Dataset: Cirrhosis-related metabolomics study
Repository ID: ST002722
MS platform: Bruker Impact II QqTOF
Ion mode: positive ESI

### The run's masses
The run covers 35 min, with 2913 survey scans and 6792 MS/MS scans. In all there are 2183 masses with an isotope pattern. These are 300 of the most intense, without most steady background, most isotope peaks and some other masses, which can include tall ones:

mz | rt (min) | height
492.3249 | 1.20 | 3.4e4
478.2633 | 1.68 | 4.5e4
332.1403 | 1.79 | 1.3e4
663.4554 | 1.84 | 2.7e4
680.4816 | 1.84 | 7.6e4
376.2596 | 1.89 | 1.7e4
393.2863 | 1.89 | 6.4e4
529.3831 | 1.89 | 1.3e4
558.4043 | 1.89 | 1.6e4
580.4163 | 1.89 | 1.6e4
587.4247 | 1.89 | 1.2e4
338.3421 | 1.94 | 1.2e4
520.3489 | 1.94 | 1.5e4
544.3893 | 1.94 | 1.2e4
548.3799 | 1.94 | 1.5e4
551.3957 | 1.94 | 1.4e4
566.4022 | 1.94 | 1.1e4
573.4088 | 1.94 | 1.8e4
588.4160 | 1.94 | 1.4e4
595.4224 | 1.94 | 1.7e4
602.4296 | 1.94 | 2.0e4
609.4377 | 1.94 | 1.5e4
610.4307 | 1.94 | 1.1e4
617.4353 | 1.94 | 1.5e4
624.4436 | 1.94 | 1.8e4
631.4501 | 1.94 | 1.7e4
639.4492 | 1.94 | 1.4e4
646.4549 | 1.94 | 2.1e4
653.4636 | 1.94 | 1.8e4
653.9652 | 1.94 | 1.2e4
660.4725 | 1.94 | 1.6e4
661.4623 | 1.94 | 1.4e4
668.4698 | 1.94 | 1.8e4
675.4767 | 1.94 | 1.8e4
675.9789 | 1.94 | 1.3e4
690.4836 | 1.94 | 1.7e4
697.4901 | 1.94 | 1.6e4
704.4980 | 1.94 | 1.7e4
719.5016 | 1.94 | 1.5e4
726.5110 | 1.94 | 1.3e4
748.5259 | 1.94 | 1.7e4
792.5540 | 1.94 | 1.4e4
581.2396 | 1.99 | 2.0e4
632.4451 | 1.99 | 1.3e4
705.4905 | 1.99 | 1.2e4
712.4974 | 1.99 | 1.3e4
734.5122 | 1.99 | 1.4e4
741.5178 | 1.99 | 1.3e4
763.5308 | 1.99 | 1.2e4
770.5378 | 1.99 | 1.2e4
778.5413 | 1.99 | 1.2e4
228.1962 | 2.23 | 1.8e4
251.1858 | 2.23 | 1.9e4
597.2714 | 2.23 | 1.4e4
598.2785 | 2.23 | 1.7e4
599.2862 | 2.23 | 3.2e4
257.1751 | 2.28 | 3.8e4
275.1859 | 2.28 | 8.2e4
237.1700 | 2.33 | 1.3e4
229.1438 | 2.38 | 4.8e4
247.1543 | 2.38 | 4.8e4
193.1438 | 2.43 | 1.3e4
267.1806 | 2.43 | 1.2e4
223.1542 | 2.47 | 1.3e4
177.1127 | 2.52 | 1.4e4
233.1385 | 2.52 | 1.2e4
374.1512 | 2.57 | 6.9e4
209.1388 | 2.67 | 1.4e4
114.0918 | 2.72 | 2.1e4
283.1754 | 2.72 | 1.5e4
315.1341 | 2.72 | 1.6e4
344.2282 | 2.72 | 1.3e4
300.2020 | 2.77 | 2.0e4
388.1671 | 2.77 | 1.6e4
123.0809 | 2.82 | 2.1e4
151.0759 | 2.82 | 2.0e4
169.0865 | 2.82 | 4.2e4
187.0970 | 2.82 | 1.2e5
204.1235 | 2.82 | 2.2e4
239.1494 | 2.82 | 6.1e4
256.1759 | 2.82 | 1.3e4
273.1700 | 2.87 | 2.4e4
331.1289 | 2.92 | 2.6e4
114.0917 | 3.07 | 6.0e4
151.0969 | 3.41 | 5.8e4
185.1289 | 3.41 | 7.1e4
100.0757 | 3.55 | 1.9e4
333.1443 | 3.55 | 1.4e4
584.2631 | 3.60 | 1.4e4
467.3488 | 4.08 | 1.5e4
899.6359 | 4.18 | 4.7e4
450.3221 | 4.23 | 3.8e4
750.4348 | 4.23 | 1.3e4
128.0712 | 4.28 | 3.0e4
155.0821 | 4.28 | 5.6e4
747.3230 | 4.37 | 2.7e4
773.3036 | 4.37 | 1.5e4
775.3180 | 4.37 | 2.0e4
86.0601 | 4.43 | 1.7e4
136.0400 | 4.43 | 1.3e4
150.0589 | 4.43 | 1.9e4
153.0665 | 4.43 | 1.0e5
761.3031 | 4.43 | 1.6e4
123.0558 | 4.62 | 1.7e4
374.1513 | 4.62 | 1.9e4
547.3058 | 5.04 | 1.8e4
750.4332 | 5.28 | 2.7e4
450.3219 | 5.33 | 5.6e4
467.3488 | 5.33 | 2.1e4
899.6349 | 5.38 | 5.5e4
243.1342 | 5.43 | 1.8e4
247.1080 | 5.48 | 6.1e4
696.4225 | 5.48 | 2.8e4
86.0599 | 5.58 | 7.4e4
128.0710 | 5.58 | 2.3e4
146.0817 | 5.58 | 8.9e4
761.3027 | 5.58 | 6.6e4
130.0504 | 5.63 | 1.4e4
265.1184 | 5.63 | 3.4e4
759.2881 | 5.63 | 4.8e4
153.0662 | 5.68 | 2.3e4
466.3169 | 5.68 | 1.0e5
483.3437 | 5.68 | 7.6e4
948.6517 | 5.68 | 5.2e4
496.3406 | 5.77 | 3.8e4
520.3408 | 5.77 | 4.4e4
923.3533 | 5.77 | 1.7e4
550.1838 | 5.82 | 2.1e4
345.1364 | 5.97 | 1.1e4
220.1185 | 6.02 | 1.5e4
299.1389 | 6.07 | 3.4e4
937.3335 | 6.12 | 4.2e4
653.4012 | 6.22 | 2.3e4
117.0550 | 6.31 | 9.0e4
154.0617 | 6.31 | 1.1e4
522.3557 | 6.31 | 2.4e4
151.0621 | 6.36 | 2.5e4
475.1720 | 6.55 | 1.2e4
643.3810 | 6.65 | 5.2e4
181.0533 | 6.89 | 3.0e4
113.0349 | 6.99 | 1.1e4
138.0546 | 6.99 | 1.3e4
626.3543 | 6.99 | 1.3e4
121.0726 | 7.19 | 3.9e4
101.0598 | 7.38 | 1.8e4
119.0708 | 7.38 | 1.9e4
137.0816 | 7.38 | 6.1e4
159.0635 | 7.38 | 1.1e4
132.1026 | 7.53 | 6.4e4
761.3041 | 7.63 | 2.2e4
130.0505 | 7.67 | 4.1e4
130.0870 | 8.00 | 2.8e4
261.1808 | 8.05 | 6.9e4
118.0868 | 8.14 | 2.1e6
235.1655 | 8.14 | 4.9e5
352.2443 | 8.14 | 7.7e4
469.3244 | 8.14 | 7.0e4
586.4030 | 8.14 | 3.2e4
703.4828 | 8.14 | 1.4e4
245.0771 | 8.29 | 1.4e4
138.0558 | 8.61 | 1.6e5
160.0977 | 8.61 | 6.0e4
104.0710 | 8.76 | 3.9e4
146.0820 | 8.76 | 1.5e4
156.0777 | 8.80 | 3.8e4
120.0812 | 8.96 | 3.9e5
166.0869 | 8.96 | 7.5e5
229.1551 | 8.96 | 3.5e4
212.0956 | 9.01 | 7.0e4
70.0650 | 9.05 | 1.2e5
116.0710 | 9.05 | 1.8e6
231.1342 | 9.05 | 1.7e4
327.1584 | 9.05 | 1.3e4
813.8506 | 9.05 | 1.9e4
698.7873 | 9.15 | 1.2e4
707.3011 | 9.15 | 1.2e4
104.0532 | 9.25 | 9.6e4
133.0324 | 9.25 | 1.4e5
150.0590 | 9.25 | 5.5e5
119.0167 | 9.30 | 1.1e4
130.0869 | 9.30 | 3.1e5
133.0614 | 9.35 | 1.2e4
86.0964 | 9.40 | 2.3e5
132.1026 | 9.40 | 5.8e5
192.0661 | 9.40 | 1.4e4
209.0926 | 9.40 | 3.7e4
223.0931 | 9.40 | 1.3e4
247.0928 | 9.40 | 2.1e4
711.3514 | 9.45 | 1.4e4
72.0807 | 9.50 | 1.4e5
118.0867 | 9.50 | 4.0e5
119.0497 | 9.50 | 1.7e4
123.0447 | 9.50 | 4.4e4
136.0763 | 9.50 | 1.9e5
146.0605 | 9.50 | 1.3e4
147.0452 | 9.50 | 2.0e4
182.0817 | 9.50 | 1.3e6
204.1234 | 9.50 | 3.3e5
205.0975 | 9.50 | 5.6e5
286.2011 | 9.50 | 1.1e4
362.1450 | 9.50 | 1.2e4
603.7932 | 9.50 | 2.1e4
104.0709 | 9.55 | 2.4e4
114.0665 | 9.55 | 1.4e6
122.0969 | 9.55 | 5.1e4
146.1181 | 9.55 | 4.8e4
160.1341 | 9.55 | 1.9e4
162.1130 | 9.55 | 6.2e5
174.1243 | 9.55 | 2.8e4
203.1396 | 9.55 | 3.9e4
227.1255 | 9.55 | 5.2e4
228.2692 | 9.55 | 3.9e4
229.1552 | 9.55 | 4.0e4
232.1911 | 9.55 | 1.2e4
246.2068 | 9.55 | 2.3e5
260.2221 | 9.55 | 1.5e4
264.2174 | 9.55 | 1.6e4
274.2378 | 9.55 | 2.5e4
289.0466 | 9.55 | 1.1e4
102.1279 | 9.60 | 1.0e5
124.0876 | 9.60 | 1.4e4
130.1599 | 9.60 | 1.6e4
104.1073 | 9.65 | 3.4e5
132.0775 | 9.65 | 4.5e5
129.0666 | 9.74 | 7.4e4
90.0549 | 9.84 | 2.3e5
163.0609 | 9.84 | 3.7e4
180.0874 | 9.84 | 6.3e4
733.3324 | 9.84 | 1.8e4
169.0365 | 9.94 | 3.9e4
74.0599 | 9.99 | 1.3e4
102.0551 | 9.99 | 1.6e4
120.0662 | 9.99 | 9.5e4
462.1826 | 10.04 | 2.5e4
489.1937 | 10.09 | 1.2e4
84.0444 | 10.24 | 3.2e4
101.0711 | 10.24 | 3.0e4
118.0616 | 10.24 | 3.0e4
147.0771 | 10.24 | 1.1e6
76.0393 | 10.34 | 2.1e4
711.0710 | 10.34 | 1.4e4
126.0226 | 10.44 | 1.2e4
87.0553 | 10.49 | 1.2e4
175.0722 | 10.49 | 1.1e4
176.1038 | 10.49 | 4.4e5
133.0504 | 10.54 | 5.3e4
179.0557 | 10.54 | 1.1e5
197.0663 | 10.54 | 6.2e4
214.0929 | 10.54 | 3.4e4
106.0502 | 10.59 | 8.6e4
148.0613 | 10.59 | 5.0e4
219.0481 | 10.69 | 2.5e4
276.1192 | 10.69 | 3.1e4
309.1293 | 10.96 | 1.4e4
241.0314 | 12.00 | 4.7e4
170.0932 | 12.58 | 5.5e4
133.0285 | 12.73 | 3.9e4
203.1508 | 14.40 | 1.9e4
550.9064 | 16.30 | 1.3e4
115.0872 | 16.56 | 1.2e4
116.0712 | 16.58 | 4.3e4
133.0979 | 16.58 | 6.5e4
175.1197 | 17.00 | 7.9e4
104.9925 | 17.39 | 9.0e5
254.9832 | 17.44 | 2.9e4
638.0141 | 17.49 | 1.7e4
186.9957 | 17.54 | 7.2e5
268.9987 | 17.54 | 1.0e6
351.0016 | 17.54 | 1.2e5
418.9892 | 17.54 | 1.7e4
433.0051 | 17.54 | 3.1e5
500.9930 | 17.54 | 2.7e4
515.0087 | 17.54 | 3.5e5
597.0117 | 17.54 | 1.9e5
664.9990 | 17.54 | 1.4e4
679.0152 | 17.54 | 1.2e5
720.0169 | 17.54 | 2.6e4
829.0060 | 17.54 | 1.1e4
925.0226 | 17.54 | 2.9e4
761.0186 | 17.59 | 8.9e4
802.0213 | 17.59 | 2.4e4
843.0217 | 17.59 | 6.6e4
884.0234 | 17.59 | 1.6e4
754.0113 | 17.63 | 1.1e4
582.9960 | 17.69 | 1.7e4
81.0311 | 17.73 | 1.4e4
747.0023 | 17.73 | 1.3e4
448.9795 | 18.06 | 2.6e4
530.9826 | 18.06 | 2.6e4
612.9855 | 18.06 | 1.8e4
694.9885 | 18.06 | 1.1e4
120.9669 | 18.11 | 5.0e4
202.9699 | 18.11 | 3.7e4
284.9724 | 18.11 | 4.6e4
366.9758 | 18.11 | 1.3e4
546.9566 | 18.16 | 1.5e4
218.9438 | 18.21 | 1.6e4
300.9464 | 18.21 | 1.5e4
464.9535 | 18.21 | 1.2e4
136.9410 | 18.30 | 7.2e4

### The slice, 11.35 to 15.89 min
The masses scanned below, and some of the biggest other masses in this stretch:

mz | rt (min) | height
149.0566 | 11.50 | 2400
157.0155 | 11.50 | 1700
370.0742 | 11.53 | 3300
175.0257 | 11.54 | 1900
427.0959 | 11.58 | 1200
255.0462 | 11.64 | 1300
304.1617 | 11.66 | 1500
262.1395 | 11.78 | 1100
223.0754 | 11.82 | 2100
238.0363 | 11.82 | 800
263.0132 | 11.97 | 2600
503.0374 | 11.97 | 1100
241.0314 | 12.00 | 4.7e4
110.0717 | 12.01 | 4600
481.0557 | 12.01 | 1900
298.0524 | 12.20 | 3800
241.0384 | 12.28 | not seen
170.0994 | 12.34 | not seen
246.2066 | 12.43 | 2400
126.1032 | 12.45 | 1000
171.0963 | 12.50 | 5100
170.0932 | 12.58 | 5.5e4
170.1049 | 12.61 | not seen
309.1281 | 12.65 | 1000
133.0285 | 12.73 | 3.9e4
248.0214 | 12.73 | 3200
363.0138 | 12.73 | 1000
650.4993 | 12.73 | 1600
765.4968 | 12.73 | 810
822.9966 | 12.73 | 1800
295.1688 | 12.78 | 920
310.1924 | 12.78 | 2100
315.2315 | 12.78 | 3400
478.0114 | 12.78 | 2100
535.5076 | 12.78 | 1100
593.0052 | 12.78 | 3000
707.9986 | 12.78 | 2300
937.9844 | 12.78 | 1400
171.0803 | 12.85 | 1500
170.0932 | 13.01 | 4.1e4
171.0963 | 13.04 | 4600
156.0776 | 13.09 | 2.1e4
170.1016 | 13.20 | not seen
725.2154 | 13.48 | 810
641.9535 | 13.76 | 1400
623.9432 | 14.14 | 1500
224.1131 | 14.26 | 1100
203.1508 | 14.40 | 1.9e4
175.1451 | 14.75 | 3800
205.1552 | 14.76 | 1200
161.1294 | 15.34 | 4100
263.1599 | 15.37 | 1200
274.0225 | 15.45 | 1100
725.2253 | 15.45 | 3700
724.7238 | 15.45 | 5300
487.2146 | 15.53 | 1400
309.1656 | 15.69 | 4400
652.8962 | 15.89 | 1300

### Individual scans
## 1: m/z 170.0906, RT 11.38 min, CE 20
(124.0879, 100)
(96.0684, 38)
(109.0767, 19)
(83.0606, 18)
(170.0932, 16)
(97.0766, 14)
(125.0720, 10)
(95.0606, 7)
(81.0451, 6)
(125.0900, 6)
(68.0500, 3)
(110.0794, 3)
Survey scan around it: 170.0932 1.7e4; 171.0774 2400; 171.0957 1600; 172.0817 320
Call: Likely formula C7H11N3O2 ([M+H]+, ion C7H12N3O2+). Estimated probability 0.87.
Annotated peaks: m/z 81.0451 C4H5N2+ (loss of C3H7NO2) | m/z 83.0606 C4H7N2+ (loss of C3H5NO2) | m/z 95.0606 C5H7N2+ (loss of C2H5NO2) | m/z 97.0766 C5H9N2+ (loss of C2H3NO2) | m/z 109.0767 C6H9N2+ (loss of CH3NO2) | m/z 124.0879 C6H10N3+ (loss of CH2O2) | m/z 125.0720 C6H9N2O+ (loss of CH3NO) | m/z 170.0932 C7H12N3O2+ (precursor)
Structure candidates for C7H11N3O2 [M+H]+, most likely first: 1-Methyl-L-histidine, Cn1cnc(CC(N)C(=O)O)c1 (0.28) | 3-methylhistidine, Cn1cncc1CC(N)C(=O)O (0.05) | alpha-Methylhistidine, CC(N)(Cc1cnc[nH]1)C(=O)O (0.03) | something else (0.64)

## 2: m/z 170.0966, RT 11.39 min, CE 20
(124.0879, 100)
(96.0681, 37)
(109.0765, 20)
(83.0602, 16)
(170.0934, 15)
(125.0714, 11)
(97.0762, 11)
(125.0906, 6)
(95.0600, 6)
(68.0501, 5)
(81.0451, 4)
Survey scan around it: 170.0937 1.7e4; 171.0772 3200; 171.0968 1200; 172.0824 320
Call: Small ions: 68.0501 C4H6N+.

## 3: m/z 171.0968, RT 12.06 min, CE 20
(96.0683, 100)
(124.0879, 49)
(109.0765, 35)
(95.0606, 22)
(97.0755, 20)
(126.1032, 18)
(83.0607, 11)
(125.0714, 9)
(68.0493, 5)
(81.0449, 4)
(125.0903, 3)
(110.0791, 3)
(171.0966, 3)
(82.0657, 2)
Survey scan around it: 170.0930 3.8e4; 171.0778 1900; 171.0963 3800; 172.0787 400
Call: Tentatively 3-methylhistidine, Cn1cncc1CC(N)C(=O)O (C7H11N3O2, [M+H]+). The selected precursor is its M+1 isotope peak. Estimated probability 0.70.

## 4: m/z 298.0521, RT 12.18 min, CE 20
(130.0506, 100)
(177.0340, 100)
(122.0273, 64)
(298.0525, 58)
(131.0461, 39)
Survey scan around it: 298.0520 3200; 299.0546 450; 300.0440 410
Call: [M+H]+ of C8H15N3O5S2; probably Cystinylglycine, NC(CSSCC(N)C(=O)NCC(=O)O)C(=O)O or a near isomer. Estimated probability 0.81.
Annotated peaks: m/z 122.0273 C3H8NO2S+ | m/z 130.0506 C5H8NO3+ | m/z 131.0461 C4H7N2O3+ | m/z 177.0340 C5H9N2O3S+ | m/z 298.0525 C8H16N3O5S2+ (precursor)

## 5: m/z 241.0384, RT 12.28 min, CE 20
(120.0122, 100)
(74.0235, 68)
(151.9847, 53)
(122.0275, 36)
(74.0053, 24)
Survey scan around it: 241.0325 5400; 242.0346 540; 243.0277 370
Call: Formula C6H7F3N4OS ([M+H]+), rings plus double bonds: 4. No structure assigned.

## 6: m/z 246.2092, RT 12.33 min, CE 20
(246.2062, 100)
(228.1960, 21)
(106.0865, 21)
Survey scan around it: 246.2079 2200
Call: The ion is C13H28NO3+. A better scan would help confirm this. Estimated probability 0.96.
Annotated peaks: m/z 106.0865 C4H12NO2+ | m/z 228.1960 C13H26NO2+ (loss of H2O) | m/z 246.2062 C13H28NO3+ (precursor)

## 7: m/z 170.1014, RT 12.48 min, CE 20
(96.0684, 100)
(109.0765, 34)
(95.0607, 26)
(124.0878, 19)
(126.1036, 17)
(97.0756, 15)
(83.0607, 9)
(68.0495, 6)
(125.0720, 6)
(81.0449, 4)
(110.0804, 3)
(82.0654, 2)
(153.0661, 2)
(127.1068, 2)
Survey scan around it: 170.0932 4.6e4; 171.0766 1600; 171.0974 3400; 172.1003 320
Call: Unassigned.

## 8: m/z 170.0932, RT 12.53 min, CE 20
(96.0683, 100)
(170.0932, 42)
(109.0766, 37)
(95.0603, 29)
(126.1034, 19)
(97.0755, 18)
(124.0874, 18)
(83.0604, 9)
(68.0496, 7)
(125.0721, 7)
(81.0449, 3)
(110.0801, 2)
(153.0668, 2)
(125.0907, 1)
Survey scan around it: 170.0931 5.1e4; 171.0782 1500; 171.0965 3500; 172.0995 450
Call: Tentatively 3-methylhistidine, Cn1cncc1CC(N)C(=O)O (C7H11N3O2, [M+H]+). Estimated probability 0.58.
Annotated peaks: m/z 68.0496 C4H6N+ | m/z 83.0604 C4H7N2+ (loss of C3H5NO2) | m/z 95.0603 C5H7N2+ (loss of C2H5NO2) | m/z 97.0755 C5H9N2+ (loss of C2H3NO2) | m/z 109.0766 C6H9N2+ (loss of CH3NO2) | m/z 124.0874 C6H10N3+ (loss of CH2O2) | m/z 125.0721 C6H9N2O+ (loss of CH3NO) | m/z 126.1034 C6H12N3+ (loss of CO2) | m/z 170.0932 C7H12N3O2+ (precursor)
Structure candidates for C7H11N3O2 [M+H]+, most likely first: 3-methylhistidine, Cn1cncc1CC(N)C(=O)O (0.58) | 1-Methyl-L-histidine, Cn1cnc(CC(N)C(=O)O)c1 (0.19) | something else (0.23)

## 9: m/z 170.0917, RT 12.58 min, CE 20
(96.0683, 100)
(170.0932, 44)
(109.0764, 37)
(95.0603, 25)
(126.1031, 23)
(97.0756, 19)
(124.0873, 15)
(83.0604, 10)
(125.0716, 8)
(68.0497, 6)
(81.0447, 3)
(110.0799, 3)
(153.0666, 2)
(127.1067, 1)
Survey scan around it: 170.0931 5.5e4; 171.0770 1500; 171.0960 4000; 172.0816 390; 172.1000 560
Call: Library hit: 3-methylhistidine; C7H11N3O2; [M+H]+; Cn1cncc1CC(N)C(=O)O. The isomer 1-Methyl-L-histidine (Cn1cnc(CC(N)C(=O)O)c1) fits about as well.
Annotated peaks: m/z 68.0497 C4H6N+ | m/z 83.0604 C4H7N2+ (loss of C3H5NO2) | m/z 95.0603 C5H7N2+ (loss of C2H5NO2) | m/z 97.0756 C5H9N2+ (loss of C2H3NO2) | m/z 109.0764 C6H9N2+ (loss of CH3NO2) | m/z 125.0716 C6H9N2O+ (loss of CH3NO) | m/z 126.1031 C6H12N3+ (loss of CO2) | m/z 153.0666 C7H9N2O2+ (loss of NH3) | m/z 170.0932 C7H12N3O2+ (precursor)

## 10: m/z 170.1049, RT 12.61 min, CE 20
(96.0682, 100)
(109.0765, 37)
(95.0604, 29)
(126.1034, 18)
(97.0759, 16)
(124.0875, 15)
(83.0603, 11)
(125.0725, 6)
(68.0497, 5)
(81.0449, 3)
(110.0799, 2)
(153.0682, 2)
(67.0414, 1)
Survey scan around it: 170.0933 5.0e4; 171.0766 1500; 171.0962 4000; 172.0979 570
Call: Small ions: 125.0725 C6H9N2O+, 109.0765 C6H9N2+. Candidate ion formulas, none certain: C6H12N5O+ 0.17.

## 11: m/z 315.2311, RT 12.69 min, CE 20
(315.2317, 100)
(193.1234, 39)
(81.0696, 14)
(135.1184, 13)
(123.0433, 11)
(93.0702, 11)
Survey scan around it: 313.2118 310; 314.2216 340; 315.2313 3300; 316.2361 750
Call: Likely formula C21H30O2 ([M+H]+, ion C21H31O2+). Estimated probability 1.00. Class: Benzopyrans.
Annotated peaks: m/z 81.0696 C6H9+ | m/z 93.0702 C7H9+ | m/z 123.0433 C7H7O2+ | m/z 135.1184 C10H15+ | m/z 193.1234 C12H17O2+ | m/z 315.2317 C21H31O2+ (precursor)
Structure candidates, most likely first: delta-8-tetrahydrocannabinol, CCCCCc1cc(O)c2c(c1)OC(C)(C)C1CC=C(C)CC21 as [M+H]+ (0.16) | delta9-Tetrahydrocannabinol, CCCCCc1cc(O)c2c(c1)OC(C)(C)C1CCC(C)=CC21 as [M+H]+ (0.14) | Cannabidiol, C=C(C)C1CCC(C)=CC1c1c(O)cc(CCCCC)cc1O as [M+H]+ (0.09) | 9-Hydroxyhexahydrocannabinol, CCCCCc1cc(O)c2c(c1)OC(C)(C)C1CCC(C)(O)CC21 as [M+H-H2O]+ (0.05) | UNII-SSA668ROQJ, CCCCCc1cc(O)c2c(c1)OC(C)(C)C1C=CC(C)CC21 as [M+H]+ (0.05) | something else (0.51)

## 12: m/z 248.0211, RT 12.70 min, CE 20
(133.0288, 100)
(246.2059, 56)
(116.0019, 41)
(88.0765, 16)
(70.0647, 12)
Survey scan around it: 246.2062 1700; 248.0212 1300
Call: Small ions: 70.0647 C4H8N+.

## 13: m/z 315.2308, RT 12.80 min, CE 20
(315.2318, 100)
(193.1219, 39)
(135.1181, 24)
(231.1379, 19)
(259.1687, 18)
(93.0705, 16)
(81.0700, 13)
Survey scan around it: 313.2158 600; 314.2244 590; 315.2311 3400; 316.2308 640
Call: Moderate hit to delta-8-tetrahydrocannabinol, CCCCCc1cc(O)c2c(c1)OC(C)(C)C1CC=C(C)CC21; C21H30O2 as [M+H]+. The formula is firmer than the structure. Ambiguous: delta9-Tetrahydrocannabinol (CCCCCc1cc(O)c2c(c1)OC(C)(C)C1CCC(C)=CC21) fits too.
Annotated peaks: m/z 81.0700 C6H9+ | m/z 93.0705 C7H9+ | m/z 135.1181 C10H15+ | m/z 193.1219 C12H17O2+ | m/z 259.1687 C17H23O2+ (loss of C4H8) | m/z 315.2318 C21H31O2+ (precursor)

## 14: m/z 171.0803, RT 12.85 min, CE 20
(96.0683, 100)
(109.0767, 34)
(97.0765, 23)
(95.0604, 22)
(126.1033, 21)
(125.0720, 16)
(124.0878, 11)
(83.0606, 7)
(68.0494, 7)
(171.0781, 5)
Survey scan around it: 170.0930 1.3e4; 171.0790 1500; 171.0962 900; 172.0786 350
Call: Not annotated.

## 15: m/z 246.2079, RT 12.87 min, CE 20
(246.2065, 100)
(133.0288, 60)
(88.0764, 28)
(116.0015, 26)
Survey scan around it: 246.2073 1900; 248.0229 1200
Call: Best ion formula, uncertain: C13H28NO3+. A better scan would help confirm this.

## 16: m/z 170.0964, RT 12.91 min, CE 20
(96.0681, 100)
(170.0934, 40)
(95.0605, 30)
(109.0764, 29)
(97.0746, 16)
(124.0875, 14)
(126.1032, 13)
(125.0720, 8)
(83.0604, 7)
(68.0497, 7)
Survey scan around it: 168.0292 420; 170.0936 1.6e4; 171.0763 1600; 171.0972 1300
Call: Not annotated.

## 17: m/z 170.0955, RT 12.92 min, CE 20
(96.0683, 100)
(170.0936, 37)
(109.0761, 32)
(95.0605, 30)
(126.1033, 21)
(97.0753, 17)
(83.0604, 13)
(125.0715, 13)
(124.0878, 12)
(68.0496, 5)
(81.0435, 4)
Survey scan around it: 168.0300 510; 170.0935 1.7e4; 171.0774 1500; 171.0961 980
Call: Likely formula C7H11N3O2 ([M+H]+, ion C7H12N3O2+). Estimated probability 0.90. Class: Carboxylic acids and derivatives.
Annotated peaks: m/z 68.0496 C4H6N+ | m/z 81.0435 C4H5N2+ (loss of C3H7NO2) | m/z 83.0604 C4H7N2+ (loss of C3H5NO2) | m/z 95.0605 C5H7N2+ (loss of C2H5NO2) | m/z 97.0753 C5H9N2+ (loss of C2H3NO2) | m/z 109.0761 C6H9N2+ (loss of CH3NO2) | m/z 124.0878 C6H10N3+ (loss of CH2O2) | m/z 125.0715 C6H9N2O+ (loss of CH3NO) | m/z 126.1033 C6H12N3+ (loss of CO2) | m/z 170.0936 C7H12N3O2+ (precursor)
Structure candidates for C7H11N3O2 [M+H]+, most likely first: 1-Methyl-L-histidine, Cn1cnc(CC(N)C(=O)O)c1 (0.30) | 3-methylhistidine, Cn1cncc1CC(N)C(=O)O (0.12) | something else (0.58)

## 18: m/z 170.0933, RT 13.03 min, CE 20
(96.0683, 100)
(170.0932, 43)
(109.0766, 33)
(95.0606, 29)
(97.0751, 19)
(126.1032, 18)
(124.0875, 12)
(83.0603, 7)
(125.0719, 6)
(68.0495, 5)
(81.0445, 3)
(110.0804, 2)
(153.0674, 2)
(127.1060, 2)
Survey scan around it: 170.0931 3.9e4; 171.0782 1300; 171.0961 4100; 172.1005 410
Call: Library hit: 3-methylhistidine; C7H11N3O2; [M+H]+; Cn1cncc1CC(N)C(=O)O. The spectrum does not separate it from 1-Methyl-L-histidine (Cn1cnc(CC(N)C(=O)O)c1).
Annotated peaks: m/z 68.0495 C4H6N+ | m/z 81.0445 C4H5N2+ (loss of C3H7NO2) | m/z 83.0603 C4H7N2+ (loss of C3H5NO2) | m/z 95.0606 C5H7N2+ (loss of C2H5NO2) | m/z 97.0751 C5H9N2+ (loss of C2H3NO2) | m/z 109.0766 C6H9N2+ (loss of CH3NO2) | m/z 125.0719 C6H9N2O+ (loss of CH3NO) | m/z 126.1032 C6H12N3+ (loss of CO2) | m/z 153.0674 C7H9N2O2+ (loss of NH3) | m/z 170.0932 C7H12N3O2+ (precursor)

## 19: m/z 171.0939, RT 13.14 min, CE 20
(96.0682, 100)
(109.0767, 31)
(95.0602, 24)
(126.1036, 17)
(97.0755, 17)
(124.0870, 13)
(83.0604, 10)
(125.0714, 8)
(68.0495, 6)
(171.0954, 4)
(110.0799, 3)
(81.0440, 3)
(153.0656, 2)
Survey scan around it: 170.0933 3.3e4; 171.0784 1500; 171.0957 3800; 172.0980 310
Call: Small ions: 109.0767 C6H9N2+. Candidate ion formulas, none certain: C8H15N2S+ 0.25.

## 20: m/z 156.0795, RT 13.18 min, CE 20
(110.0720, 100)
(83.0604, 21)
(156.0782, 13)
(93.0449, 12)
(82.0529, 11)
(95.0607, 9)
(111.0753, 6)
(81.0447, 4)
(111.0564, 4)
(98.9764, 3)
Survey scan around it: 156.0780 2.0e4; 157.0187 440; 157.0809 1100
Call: [M+H]+ of C6H9N3O2; a weak lead is histidine, NC(Cc1c[nH]cn1)C(=O)O or something close to it. Estimated probability 0.60.
Annotated peaks: m/z 81.0447 C4H5N2+ (loss of C2H5NO2) | m/z 83.0604 C4H7N2+ (loss of C2H3NO2) | m/z 93.0449 C5H5N2+ (loss of CH5NO2) | m/z 95.0607 C5H7N2+ (loss of CH3NO2) | m/z 110.0720 C5H8N3+ (loss of CH2O2) | m/z 111.0564 C5H7N2O+ (loss of CH3NO) | m/z 156.0782 C6H10N3O2+ (precursor)
Structure candidates for C6H9N3O2 [M+H]+, most likely first: histidine, NC(Cc1c[nH]cn1)C(=O)O (0.30) | 3-Imidazolyl-alanine, NC(Cc1ncc[nH]1)C(=O)O (0.04) | something else (0.66)

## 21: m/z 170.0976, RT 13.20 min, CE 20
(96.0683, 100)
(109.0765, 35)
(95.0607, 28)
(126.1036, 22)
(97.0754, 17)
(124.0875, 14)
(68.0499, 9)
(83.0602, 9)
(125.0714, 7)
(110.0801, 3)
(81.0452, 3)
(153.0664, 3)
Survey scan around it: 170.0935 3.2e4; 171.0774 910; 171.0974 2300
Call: No confident match or formula.

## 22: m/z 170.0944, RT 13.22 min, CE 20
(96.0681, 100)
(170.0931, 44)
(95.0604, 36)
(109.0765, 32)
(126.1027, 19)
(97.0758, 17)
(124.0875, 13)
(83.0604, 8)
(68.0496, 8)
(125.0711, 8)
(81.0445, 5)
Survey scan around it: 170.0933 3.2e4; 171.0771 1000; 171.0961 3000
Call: Likely formula C7H11N3O2 ([M+H]+, ion C7H12N3O2+). Estimated probability 0.90. Class: Carboxylic acids and derivatives.
Annotated peaks: m/z 68.0496 C4H6N+ | m/z 81.0445 C4H5N2+ (loss of C3H7NO2) | m/z 83.0604 C4H7N2+ (loss of C3H5NO2) | m/z 95.0604 C5H7N2+ (loss of C2H5NO2) | m/z 97.0758 C5H9N2+ (loss of C2H3NO2) | m/z 109.0765 C6H9N2+ (loss of CH3NO2) | m/z 124.0875 C6H10N3+ (loss of CH2O2) | m/z 125.0711 C6H9N2O+ (loss of CH3NO) | m/z 126.1027 C6H12N3+ (loss of CO2) | m/z 170.0931 C7H12N3O2+ (precursor)
Structure candidates for C7H11N3O2 [M+H]+, most likely first: 1-Methyl-L-histidine, Cn1cnc(CC(N)C(=O)O)c1 (0.30) | 3-methylhistidine, Cn1cncc1CC(N)C(=O)O (0.12) | something else (0.58)

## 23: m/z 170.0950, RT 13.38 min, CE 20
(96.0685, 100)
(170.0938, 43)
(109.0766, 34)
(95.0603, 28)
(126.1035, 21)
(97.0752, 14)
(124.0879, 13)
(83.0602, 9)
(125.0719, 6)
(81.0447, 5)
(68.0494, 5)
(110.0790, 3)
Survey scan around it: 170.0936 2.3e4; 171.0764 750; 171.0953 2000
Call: Likely formula C7H11N3O2 ([M+H]+, ion C7H12N3O2+). Estimated probability 0.90.
Annotated peaks: m/z 68.0494 C4H6N+ | m/z 81.0447 C4H5N2+ (loss of C3H7NO2) | m/z 83.0602 C4H7N2+ (loss of C3H5NO2) | m/z 95.0603 C5H7N2+ (loss of C2H5NO2) | m/z 97.0752 C5H9N2+ (loss of C2H3NO2) | m/z 109.0766 C6H9N2+ (loss of CH3NO2) | m/z 124.0879 C6H10N3+ (loss of CH2O2) | m/z 125.0719 C6H9N2O+ (loss of CH3NO) | m/z 126.1035 C6H12N3+ (loss of CO2) | m/z 170.0938 C7H12N3O2+ (precursor)
Structure candidates for C7H11N3O2 [M+H]+, most likely first: 1-Methyl-L-histidine, Cn1cnc(CC(N)C(=O)O)c1 (0.30) | 3-methylhistidine, Cn1cncc1CC(N)C(=O)O (0.12) | something else (0.58)

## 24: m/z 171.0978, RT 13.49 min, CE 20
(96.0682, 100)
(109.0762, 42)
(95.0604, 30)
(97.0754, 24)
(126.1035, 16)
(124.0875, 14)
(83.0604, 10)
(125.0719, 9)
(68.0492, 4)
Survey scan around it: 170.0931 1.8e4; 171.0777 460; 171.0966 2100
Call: Best ion formula, uncertain: C7H12N3O2+. The selected precursor is its M+1 isotope peak. Estimated probability 0.68.

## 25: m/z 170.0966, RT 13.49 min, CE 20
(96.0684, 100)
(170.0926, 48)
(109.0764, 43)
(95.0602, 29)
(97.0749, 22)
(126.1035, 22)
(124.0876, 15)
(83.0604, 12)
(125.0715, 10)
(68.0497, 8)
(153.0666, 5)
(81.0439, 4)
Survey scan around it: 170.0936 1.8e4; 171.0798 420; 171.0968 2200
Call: Not annotated.

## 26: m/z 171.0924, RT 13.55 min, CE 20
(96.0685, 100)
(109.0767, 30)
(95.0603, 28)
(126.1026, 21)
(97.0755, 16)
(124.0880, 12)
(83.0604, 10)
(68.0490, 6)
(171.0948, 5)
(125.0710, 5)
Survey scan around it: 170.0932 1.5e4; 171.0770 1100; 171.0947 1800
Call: Formula only (level 4): C11H10N2, [M+H]+.
Annotated peaks: m/z 68.0490 C4H6N+ | m/z 83.0604 C4H7N2+ (loss of C7H4) | m/z 95.0603 C5H7N2+ (loss of C6H4)

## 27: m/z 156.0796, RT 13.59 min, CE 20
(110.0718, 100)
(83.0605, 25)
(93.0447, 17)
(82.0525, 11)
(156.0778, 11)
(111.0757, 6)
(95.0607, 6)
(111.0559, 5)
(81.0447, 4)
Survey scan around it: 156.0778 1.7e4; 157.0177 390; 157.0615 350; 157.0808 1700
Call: [M+H]+ of C6H9N3O2; a weak lead is histidine, NC(Cc1c[nH]cn1)C(=O)O or something close to it. Estimated probability 0.60.
Annotated peaks: m/z 81.0447 C4H5N2+ (loss of C2H5NO2) | m/z 83.0605 C4H7N2+ (loss of C2H3NO2) | m/z 93.0447 C5H5N2+ (loss of CH5NO2) | m/z 95.0607 C5H7N2+ (loss of CH3NO2) | m/z 110.0718 C5H8N3+ (loss of CH2O2) | m/z 111.0559 C5H7N2O+ (loss of CH3NO) | m/z 156.0778 C6H10N3O2+ (precursor)
Structure candidates for C6H9N3O2 [M+H]+, most likely first: histidine, NC(Cc1c[nH]cn1)C(=O)O (0.30) | 3-Imidazolyl-alanine, NC(Cc1ncc[nH]1)C(=O)O (0.04) | something else (0.66)

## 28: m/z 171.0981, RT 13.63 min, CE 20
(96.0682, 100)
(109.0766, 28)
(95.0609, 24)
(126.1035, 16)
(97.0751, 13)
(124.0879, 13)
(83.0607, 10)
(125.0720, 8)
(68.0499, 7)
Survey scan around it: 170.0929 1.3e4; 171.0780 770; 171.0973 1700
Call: No confident match or formula.

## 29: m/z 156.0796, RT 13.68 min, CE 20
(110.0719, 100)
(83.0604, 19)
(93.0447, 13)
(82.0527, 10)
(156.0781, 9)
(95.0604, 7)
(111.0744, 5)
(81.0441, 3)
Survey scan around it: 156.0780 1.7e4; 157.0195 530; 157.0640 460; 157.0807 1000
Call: [M+H]+ of C6H9N3O2; a weak lead is histidine, NC(Cc1c[nH]cn1)C(=O)O or something close to it. Estimated probability 0.60. Class: Carboxylic acids and derivatives.
Annotated peaks: m/z 83.0604 C4H7N2+ (loss of C2H3NO2) | m/z 93.0447 C5H5N2+ (loss of CH5NO2) | m/z 95.0604 C5H7N2+ (loss of CH3NO2) | m/z 110.0719 C5H8N3+ (loss of CH2O2) | m/z 156.0781 C6H10N3O2+ (precursor)
Structure candidates for C6H9N3O2 [M+H]+, most likely first: histidine, NC(Cc1c[nH]cn1)C(=O)O (0.30) | 3-Imidazolyl-alanine, NC(Cc1ncc[nH]1)C(=O)O (0.04) | something else (0.66)

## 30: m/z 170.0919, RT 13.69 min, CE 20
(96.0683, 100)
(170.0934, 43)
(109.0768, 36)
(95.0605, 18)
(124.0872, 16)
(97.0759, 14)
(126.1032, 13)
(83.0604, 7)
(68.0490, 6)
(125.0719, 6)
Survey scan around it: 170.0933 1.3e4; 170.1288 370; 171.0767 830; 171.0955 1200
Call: Tentatively 3-methylhistidine, Cn1cncc1CC(N)C(=O)O (C7H11N3O2, [M+H]+). Estimated probability 0.58.
Annotated peaks: m/z 68.0490 C4H6N+ | m/z 83.0604 C4H7N2+ (loss of C3H5NO2) | m/z 95.0605 C5H7N2+ (loss of C2H5NO2) | m/z 97.0759 C5H9N2+ (loss of C2H3NO2) | m/z 109.0768 C6H9N2+ (loss of CH3NO2) | m/z 124.0872 C6H10N3+ (loss of CH2O2) | m/z 125.0719 C6H9N2O+ (loss of CH3NO) | m/z 126.1032 C6H12N3+ (loss of CO2) | m/z 170.0934 C7H12N3O2+ (precursor)
Structure candidates for C7H11N3O2 [M+H]+, most likely first: 3-methylhistidine, Cn1cncc1CC(N)C(=O)O (0.58) | 1-Methyl-L-histidine, Cn1cnc(CC(N)C(=O)O)c1 (0.19) | something else (0.23)

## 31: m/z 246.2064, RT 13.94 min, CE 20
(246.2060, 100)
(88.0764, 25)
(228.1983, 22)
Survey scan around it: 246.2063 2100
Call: The ion is C13H28NO3+. Estimated probability 0.95.
Annotated peaks: m/z 88.0764 C4H10NO+ | m/z 228.1983 C13H26NO2+ (loss of H2O) | m/z 246.2060 C13H28NO3+ (precursor)
Structure candidates for C13H27NO3 [M+H]+, most likely first: N,N-bis(2-hydroxyethyl)nonanamide, CCCCCCCCC(=O)N(CCO)CCO (0.12) | something else (0.88)

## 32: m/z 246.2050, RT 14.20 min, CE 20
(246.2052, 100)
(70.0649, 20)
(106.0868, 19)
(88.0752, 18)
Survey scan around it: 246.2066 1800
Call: Best ion formula, uncertain: C13H28NO3+. Estimated probability 0.65.
Annotated peaks: m/z 70.0649 C4H8N+ | m/z 88.0752 C4H10NO+ | m/z 106.0868 C4H12NO2+ | m/z 246.2052 C13H28NO3+ (precursor)

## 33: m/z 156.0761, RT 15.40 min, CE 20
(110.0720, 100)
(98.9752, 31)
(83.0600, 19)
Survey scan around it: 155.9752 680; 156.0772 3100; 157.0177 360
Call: Tentatively histidine, NC(Cc1c[nH]cn1)C(=O)O (C6H9N3O2, [M+H]+). Estimated probability 0.69.
Annotated peaks: m/z 83.0600 C4H7N2+ (loss of C2H3NO2) | m/z 110.0720 C5H8N3+ (loss of CH2O2)
Structure candidates for C6H9N3O2 [M+H]+, most likely first: histidine, NC(Cc1c[nH]cn1)C(=O)O (0.69) | something else (0.31)

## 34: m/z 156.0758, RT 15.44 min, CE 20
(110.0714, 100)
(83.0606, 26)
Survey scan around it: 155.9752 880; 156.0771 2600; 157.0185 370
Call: Tentatively histidine, NC(Cc1c[nH]cn1)C(=O)O (C6H9N3O2, [M+H]+). Estimated probability 0.69.
Annotated peaks: m/z 83.0606 C4H7N2+ (loss of C2H3NO2) | m/z 110.0714 C5H8N3+ (loss of CH2O2)
Structure candidates for C6H9N3O2 [M+H]+, most likely first: histidine, NC(Cc1c[nH]cn1)C(=O)O (0.69) | something else (0.31)

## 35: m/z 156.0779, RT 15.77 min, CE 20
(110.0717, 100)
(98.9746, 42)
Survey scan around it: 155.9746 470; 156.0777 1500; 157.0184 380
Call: [M+H]+ of C6H9N3O2, probably histidine, NC(Cc1c[nH]cn1)C(=O)O. A better scan would help confirm this. Estimated probability 0.89.
Annotated peaks: m/z 110.0717 C5H8N3+ histidine immonium
Structure candidates for C6H9N3O2 [M+H]+, most likely first: histidine, NC(Cc1c[nH]cn1)C(=O)O (0.89) | something else (0.11)

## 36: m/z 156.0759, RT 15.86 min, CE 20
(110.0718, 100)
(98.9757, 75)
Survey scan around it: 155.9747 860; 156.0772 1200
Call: Tentatively histidine, NC(Cc1c[nH]cn1)C(=O)O (C6H9N3O2, [M+H]+). Estimated probability 0.68. Class: Carboxylic acids and derivatives.
Annotated peaks: m/z 110.0718 C5H8N3+ (loss of CH2O2)
Structure candidates for C6H9N3O2 [M+H]+, most likely first: histidine, NC(Cc1c[nH]cn1)C(=O)O (0.68) | something else (0.32)

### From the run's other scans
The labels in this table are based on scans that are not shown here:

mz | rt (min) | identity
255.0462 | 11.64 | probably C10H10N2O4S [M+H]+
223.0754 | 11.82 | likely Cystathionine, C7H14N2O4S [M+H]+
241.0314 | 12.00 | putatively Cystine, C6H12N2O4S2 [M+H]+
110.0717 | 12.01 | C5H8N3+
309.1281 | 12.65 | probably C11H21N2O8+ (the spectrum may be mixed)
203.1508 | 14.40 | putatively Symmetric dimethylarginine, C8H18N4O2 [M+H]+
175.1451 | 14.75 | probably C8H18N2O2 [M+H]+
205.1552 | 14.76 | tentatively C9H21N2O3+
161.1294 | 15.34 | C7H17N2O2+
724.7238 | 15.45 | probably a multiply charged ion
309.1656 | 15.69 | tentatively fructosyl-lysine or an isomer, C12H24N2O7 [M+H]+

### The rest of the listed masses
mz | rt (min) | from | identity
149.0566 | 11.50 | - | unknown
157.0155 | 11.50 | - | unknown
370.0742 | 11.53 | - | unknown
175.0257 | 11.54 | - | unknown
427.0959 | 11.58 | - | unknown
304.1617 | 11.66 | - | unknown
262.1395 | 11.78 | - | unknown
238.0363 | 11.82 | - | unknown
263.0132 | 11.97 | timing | probably [M+Na]+ of the molecule that gives 241.0314 (putatively Cystine)
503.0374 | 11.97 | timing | probably [2M+Na]+ of the molecule that gives 241.0314 (putatively Cystine)
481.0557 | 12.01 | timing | probably [2M+H]+ of the molecule that gives 241.0314 (putatively Cystine)
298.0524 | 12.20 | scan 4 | likely Cystinylglycine or an isomer, C8H15N3O5S2 [M+H]+
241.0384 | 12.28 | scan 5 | probably C6H7F3N4OS [M+H]+ (not in the survey scan, so doubtful)
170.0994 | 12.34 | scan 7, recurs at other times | unknown (perhaps background, or a peak's tail)
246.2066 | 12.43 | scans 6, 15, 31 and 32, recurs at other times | probably C13H28NO3+ (perhaps background, or a peak's tail)
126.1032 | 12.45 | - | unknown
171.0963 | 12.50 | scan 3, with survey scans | probably an isotope peak of 170.0932
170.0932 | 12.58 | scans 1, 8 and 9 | putatively 3-methylhistidine or an isomer, C7H11N3O2 [M+H]+
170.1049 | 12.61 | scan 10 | unknown
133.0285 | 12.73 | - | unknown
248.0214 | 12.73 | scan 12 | unknown
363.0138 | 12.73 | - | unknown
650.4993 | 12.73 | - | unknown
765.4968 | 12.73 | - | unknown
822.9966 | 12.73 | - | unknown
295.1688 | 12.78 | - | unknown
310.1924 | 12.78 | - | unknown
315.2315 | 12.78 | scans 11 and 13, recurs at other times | tentatively delta-8-tetrahydrocannabinol or an isomer, C21H30O2 [M+H]+ (perhaps background, or a peak's tail)
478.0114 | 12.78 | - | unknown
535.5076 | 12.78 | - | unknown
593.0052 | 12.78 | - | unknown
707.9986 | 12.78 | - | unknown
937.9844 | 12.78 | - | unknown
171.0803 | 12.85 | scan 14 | unknown
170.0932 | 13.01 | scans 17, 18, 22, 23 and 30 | putatively 3-methylhistidine or an isomer, C7H11N3O2 [M+H]+
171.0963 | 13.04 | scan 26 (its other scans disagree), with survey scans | probably an isotope peak of 170.0932, and not the ion that its scan alone suggests
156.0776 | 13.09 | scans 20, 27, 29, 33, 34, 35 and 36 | likely histidine, C6H9N3O2 [M+H]+
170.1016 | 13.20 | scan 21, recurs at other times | unknown (perhaps background, or a peak's tail)
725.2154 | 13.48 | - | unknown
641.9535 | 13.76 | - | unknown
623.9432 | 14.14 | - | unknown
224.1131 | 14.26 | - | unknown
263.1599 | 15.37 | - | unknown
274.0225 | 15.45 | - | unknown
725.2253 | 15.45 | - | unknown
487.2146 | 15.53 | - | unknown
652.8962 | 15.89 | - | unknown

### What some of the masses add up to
- At 12.00 min, 4 masses probably come from one molecule, putatively Cystine (C6H12N2O4S2): 241.0314 [M+H]+, 263.0132 [M+Na]+, 481.0557 [2M+H]+ and 503.0374 [2M+Na]+.